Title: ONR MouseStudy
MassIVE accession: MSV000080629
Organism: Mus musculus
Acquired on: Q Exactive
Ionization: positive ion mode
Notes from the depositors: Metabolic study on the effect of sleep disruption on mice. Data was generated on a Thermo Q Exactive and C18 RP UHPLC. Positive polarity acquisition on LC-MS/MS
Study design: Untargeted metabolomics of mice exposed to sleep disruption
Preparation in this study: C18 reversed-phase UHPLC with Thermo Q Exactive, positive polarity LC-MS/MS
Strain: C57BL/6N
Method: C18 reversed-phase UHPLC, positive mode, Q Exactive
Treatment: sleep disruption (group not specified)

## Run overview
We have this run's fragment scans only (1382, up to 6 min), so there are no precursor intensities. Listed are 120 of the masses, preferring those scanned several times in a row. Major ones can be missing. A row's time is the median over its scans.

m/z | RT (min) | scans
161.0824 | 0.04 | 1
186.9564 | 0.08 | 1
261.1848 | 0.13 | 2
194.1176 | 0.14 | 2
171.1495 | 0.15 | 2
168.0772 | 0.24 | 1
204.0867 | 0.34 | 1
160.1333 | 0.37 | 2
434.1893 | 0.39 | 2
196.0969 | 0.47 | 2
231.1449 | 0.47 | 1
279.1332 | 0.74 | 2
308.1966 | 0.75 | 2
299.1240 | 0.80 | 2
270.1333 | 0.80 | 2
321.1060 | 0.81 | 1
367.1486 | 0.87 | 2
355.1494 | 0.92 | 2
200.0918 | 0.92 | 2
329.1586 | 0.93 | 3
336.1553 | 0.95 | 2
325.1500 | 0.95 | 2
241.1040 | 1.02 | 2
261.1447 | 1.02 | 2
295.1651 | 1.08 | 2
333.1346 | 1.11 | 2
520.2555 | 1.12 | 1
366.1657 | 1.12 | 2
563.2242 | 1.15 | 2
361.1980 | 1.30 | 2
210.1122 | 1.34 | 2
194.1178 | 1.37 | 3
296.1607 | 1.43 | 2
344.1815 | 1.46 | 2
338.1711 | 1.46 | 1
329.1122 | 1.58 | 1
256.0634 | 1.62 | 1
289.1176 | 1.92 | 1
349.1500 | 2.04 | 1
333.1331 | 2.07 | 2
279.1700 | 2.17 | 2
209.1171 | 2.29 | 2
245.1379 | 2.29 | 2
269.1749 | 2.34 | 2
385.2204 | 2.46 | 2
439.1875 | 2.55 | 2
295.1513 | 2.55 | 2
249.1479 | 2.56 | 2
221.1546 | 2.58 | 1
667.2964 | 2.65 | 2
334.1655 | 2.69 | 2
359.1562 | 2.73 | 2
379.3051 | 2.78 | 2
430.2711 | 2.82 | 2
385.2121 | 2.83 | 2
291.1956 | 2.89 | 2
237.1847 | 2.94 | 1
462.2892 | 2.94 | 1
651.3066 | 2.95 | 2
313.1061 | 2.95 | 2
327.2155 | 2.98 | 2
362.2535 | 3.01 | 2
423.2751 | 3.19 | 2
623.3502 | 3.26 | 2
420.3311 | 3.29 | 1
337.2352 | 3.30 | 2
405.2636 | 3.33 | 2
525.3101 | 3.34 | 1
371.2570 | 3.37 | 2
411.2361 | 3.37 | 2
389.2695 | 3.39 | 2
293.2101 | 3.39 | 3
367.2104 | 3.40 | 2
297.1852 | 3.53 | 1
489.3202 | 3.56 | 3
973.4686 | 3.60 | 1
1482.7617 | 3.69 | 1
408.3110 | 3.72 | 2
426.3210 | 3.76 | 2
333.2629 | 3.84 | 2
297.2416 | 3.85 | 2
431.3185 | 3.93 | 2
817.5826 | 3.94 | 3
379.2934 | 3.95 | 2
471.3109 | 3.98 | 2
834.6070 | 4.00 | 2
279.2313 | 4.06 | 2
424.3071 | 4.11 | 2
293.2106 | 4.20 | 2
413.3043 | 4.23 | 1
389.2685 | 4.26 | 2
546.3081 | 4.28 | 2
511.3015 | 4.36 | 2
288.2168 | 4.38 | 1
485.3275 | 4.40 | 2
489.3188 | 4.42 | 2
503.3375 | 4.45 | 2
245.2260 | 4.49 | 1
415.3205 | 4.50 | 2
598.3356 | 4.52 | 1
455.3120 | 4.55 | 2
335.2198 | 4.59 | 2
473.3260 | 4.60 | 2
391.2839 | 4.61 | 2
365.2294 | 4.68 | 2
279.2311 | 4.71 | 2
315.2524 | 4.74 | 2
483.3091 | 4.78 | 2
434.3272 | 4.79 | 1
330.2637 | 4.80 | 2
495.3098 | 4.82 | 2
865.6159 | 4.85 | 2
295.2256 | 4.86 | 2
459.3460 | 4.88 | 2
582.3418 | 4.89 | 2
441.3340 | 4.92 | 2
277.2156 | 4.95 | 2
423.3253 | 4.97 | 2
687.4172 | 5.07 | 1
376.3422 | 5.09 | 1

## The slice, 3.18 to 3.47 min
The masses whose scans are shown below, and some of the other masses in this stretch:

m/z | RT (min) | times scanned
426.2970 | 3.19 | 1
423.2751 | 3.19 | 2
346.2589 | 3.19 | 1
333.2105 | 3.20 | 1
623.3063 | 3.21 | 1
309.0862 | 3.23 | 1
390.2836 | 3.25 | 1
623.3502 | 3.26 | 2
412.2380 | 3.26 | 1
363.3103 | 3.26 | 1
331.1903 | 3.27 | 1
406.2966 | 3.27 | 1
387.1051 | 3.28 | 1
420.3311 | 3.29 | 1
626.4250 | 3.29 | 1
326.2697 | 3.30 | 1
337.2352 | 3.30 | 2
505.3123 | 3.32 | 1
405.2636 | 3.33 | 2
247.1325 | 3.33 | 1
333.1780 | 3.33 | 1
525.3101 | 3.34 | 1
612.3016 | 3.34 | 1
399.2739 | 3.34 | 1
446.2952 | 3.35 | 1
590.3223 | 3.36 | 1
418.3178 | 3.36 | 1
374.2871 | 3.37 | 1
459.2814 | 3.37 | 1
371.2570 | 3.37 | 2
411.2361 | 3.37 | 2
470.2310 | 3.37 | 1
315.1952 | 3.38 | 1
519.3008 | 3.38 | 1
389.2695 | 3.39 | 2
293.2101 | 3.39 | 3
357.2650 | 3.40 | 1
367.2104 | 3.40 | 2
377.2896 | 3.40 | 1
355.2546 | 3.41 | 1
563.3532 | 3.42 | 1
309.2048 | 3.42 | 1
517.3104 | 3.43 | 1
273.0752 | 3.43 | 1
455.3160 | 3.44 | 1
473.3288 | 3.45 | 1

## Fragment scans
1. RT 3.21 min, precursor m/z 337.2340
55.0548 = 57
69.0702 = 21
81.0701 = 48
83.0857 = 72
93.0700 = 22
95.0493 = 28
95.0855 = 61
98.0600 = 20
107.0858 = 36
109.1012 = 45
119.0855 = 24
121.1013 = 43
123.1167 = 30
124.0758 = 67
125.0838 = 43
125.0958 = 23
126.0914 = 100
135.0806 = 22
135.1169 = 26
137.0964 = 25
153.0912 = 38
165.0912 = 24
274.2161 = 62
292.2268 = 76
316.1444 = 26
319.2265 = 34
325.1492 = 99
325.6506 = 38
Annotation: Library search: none. No confident formula. By mass alone: 109.1012 C8H13+, 95.0855 C7H11+, 83.0857 C6H11+, 81.0701 C6H9+, 55.0548 C4H7+.

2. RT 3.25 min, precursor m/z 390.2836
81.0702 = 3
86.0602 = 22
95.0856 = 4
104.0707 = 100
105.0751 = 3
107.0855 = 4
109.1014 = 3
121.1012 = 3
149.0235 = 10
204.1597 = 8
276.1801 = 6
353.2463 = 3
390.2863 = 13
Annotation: Tentative composition C20H40NO6+. This ion alone may not settle the call.

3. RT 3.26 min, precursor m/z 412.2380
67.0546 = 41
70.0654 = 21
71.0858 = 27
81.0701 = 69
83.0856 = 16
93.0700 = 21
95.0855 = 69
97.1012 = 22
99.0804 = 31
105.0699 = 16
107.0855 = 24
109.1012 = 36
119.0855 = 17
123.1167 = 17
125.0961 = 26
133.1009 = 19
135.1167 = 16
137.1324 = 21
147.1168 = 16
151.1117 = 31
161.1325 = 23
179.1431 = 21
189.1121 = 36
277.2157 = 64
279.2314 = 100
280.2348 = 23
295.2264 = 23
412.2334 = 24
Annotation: Fragments: 109.1012 C8H13+, 95.0855 C7H11+, 81.0701 C6H9+, 67.0546 C5H7+. Ion formula C18H38NO7S+; adduct and structure open.

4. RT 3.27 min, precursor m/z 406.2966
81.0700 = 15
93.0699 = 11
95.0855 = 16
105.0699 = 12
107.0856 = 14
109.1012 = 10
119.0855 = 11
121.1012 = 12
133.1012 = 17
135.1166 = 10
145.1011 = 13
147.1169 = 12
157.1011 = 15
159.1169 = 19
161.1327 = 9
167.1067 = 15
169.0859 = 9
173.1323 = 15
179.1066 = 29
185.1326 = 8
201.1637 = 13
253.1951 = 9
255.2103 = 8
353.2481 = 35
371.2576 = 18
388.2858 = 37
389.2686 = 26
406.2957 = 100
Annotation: Ion formula C24H40NO4+; adduct and structure open. This scan alone may not settle the call.

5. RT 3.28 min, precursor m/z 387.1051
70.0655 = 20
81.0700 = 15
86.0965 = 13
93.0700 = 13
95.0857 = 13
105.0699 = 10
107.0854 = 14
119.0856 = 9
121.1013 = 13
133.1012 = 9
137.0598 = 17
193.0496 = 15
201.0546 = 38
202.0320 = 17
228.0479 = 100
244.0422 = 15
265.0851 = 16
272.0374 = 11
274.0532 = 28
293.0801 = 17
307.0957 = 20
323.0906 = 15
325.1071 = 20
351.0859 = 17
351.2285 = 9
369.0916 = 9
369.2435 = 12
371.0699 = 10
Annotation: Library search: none. No confident formula. Losses from the precursor: 2 H2O to 351.0859, CH2O2 + H2O to 323.0906. By mass alone: 107.0854 C8H11+, 95.0857 C7H11+, 93.0700 C7H9+, 81.0700 C6H9+, 70.0655 C4H8N+. Possible markers: 70.0655 (proline immonium).

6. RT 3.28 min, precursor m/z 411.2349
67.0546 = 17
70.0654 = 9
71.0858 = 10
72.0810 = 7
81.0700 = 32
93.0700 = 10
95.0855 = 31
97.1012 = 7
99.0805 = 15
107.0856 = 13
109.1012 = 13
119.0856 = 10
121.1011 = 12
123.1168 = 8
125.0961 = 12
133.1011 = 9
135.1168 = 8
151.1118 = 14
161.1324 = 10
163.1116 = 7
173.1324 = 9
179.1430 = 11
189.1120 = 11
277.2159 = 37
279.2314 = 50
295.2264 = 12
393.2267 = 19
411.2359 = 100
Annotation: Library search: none. No confident formula. Losses from the precursor: H2O to 393.2267. By mass alone: 109.1012 C8H13+, 107.0856 C8H11+, 95.0855 C7H11+, 81.0700 C6H9+, 67.0546 C5H7+.

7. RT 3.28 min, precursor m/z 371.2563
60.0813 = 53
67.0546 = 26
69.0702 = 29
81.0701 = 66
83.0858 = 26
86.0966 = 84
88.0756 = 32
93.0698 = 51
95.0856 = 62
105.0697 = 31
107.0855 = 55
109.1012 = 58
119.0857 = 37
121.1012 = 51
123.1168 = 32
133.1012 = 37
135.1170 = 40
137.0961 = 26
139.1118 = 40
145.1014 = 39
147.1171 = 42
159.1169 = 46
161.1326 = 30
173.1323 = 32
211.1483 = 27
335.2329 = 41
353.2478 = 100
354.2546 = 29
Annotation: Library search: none. No confident formula. Losses from the precursor: H2O to 353.2478. By mass alone: 109.1012 C8H13+, 107.0855 C8H11+, 95.0856 C7H11+, 86.0966 C5H12N+, 81.0701 C6H9+. Possible markers: 86.0966 (leucine or isoleucine immonium).

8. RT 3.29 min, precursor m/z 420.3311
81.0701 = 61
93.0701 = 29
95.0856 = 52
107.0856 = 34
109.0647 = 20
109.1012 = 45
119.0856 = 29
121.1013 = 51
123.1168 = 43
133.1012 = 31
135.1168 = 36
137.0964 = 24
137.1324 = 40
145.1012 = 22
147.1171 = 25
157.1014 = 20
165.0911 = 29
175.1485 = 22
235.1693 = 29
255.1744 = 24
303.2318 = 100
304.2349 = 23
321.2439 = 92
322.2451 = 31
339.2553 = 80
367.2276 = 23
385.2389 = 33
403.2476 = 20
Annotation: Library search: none. Formula candidates: C22H46NO6+ 0.45. By mass alone: 137.1324 C10H17+, 123.1168 C9H15+, 109.1012 C8H13+, 95.0856 C7H11+, 81.0701 C6H9+.

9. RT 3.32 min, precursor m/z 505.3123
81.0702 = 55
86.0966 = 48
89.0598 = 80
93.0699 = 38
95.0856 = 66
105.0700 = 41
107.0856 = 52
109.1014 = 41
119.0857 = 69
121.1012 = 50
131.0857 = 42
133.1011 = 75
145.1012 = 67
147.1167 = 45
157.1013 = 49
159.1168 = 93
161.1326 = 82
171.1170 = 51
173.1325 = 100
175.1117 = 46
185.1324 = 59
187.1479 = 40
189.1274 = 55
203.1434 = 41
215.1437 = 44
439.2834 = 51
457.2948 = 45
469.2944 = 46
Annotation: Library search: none. Formula candidates: C24H45N2O9+ 0.16. By mass alone: 173.1325 C13H17+, 161.1326 C12H17+, 159.1168 C12H15+, 119.0857 C9H11+, 89.0598 C4H9O2+. Possible markers: 89.0598 (polyethylene glycol unit).

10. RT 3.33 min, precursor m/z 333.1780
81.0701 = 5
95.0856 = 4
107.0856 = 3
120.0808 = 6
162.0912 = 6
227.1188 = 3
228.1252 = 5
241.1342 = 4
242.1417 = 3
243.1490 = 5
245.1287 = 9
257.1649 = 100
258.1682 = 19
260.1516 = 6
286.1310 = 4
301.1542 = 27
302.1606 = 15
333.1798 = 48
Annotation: Tentative composition C18H25N2O4+. This scan alone may not settle the call.

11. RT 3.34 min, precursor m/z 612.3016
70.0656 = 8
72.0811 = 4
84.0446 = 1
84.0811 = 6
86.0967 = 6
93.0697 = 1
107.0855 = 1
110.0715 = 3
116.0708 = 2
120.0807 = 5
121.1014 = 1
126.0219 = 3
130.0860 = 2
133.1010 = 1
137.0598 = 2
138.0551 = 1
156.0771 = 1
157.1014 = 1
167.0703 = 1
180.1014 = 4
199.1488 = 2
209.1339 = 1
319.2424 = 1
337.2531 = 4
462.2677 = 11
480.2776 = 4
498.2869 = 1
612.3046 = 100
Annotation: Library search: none. No confident formula. By mass alone: 120.0807 C8H10N+, 86.0967 C5H12N+, 84.0811 C5H10N+, 72.0811 C4H10N+, 70.0656 C4H8N+. Possible markers: 120.0807 (phenylalanine immonium), 86.0967 (leucine or isoleucine immonium), 84.0811 (lysine or pipecolate immonium).

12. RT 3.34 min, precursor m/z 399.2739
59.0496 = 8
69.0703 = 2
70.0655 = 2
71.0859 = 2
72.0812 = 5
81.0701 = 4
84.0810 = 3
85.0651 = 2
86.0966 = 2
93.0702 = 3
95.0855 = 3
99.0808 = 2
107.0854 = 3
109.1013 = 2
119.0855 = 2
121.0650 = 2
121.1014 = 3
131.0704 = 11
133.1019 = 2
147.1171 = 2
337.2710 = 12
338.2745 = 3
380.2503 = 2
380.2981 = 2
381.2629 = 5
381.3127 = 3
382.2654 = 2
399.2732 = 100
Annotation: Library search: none. No confident formula. Losses from the precursor: H2O to 381.2629. By mass alone: 95.0855 C7H11+, 93.0702 C7H9+, 81.0701 C6H9+, 72.0812 C4H10N+, 59.0496 C3H7O+.

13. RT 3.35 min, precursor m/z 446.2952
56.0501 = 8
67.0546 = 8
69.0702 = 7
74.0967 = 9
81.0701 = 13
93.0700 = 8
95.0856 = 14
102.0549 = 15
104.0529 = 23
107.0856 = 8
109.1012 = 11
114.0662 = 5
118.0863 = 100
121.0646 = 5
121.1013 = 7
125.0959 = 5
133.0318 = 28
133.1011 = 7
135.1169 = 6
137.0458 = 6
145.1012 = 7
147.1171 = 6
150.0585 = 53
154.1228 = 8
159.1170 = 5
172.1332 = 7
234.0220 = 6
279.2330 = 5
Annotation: Fragment formulas: 150.0585 C5H12NO2S+, 133.0318 C5H9O2S+, 118.0863 C5H12NO2+, 104.0529 C4H10NS+. Likely formula C23H43NO5S ([M+H]+, ion C23H44NO5S+).

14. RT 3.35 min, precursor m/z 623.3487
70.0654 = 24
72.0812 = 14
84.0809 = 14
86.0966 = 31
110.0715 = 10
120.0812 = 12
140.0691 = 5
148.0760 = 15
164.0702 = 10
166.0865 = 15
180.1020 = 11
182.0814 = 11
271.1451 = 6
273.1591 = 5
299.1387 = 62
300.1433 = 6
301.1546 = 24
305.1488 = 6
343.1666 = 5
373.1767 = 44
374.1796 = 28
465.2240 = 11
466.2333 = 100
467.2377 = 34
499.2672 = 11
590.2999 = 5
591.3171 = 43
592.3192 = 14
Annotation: Fragment formulas: 466.2333 C26H32N3O5+, 373.1767 C20H25N2O5+, 299.1387 C17H19N2O3+. Likely formula C34H46N4O7 ([M+H]+, ion C34H47N4O7+). Class: Tetrapyrroles and derivatives.

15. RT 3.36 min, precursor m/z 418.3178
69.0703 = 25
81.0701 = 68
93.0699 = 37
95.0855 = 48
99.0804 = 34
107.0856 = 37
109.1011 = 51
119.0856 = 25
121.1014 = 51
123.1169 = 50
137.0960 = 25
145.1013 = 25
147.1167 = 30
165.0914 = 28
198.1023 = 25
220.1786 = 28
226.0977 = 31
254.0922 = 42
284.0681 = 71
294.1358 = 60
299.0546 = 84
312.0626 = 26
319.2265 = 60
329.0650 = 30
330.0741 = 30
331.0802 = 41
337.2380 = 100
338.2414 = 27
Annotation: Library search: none. No confident formula. By mass alone: 123.1169 C9H15+, 109.1011 C8H13+, 107.0856 C8H11+, 95.0855 C7H11+, 81.0701 C6H9+.

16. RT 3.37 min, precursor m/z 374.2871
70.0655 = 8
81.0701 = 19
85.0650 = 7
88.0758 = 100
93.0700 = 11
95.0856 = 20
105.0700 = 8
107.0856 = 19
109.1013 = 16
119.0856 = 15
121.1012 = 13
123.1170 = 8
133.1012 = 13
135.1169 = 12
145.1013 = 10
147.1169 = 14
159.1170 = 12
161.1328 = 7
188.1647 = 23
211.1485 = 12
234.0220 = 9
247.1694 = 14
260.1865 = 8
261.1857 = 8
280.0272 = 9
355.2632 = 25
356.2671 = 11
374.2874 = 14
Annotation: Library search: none. No confident formula. By mass alone: 109.1013 C8H13+, 107.0856 C8H11+, 95.0856 C7H11+, 88.0758 C4H10NO+, 81.0701 C6H9+.

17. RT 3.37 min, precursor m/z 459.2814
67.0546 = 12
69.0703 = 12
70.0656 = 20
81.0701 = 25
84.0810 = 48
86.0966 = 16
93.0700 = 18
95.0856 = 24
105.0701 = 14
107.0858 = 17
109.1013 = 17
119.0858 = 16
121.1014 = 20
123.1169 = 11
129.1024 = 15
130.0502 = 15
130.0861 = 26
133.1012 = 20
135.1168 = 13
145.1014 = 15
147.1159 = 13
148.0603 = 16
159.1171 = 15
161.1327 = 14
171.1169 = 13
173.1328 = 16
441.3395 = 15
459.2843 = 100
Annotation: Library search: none. No confident formula. By mass alone: 95.0856 C7H11+, 93.0700 C7H9+, 84.0810 C5H10N+, 81.0701 C6H9+, 70.0656 C4H8N+. Possible markers: 84.0810 (lysine or pipecolate immonium), 70.0656 (proline immonium).

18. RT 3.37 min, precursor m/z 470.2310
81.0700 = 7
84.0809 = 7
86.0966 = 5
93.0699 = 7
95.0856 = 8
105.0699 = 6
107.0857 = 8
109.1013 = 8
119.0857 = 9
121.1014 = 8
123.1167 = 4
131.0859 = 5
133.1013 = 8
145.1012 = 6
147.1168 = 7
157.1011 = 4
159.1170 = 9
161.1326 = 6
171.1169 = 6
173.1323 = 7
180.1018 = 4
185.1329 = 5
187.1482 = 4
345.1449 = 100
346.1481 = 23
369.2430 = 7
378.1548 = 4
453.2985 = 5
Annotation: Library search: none. No confident formula. By mass alone: 159.1170 C12H15+, 119.0857 C9H11+, 109.1013 C8H13+, 107.0857 C8H11+, 95.0856 C7H11+.

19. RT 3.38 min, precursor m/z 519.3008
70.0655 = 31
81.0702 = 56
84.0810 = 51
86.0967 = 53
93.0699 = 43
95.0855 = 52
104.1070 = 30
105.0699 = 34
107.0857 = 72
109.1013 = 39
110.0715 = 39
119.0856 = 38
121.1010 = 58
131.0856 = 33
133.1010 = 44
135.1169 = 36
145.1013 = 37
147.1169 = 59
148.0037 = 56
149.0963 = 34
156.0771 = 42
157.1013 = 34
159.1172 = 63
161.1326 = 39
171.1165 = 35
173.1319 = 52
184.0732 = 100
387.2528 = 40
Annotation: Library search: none. No confident formula. By mass alone: 159.1172 C12H15+, 147.1169 C11H15+, 107.0857 C8H11+, 86.0967 C5H12N+, 81.0702 C6H9+.

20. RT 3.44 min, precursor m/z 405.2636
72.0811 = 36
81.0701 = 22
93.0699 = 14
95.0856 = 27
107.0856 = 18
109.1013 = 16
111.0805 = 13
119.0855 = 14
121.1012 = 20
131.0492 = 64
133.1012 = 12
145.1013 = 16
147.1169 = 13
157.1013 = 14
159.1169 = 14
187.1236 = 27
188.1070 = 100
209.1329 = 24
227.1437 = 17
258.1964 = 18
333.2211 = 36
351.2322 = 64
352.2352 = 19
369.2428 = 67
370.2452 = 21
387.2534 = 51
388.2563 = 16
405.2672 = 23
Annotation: Likely formula C24H36O5 ([M+H]+, ion C24H37O5+). This scan alone may not settle the call.
Possible structures for C24H36O5 [M+H]+ (probability):
- 7% 6,7-diketolithocholic acid, CC(CCC(=O)O)C1CCC2C3C(=O)C(=O)C4CC(O)CCC4(C)C3CCC12C
- 5% 3alpha-Hydroxy-1,7-dioxo-5beta-cholan-24-oic Acid, CC(CCC(=O)O)C1CCC2C3C(=O)CC4CC(O)CC(=O)C4(C)C3CCC12C
- 4% 2beta,3beta-Dihydroxy-6-oxo-5alpha-chol-7-en-24-oic acid, CC(CCC(=O)O)C1CCC2C3=CC(=O)C4CC(O)C(O)CC4(C)C3CCC21C
- 84% none of these

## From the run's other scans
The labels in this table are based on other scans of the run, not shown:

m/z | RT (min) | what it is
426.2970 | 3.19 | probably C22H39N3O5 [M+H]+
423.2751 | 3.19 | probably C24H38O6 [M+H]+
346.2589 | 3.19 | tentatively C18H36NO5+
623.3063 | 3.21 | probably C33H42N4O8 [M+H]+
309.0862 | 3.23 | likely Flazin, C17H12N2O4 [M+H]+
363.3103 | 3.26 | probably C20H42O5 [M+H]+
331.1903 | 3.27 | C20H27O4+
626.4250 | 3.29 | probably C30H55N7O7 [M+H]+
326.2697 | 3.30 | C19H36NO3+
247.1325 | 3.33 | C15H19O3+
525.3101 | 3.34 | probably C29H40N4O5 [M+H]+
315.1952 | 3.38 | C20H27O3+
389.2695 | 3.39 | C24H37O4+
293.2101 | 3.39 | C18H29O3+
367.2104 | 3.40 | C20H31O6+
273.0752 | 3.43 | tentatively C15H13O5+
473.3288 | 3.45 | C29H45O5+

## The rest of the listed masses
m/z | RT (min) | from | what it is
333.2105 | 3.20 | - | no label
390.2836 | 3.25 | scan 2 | tentatively C20H40NO6+
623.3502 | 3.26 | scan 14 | probably C34H46N4O7 [M+H]+
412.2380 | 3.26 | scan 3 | C18H38NO7S+
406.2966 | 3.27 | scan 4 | probably C24H40NO4+
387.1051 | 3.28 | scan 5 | no label
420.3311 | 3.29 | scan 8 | no label
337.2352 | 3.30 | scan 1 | no label
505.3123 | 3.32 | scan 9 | no label
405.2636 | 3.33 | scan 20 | probably C24H36O5 [M+H]+
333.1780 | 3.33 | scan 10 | tentatively C18H25N2O4+
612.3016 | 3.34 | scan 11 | no label
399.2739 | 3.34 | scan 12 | no label
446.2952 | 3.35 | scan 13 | probably C23H43NO5S [M+H]+
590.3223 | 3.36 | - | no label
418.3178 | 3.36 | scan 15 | no label
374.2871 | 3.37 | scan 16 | no label
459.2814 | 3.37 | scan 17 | no label
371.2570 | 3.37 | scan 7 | no label
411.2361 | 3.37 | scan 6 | no label
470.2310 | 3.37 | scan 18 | no label
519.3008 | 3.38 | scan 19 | no label
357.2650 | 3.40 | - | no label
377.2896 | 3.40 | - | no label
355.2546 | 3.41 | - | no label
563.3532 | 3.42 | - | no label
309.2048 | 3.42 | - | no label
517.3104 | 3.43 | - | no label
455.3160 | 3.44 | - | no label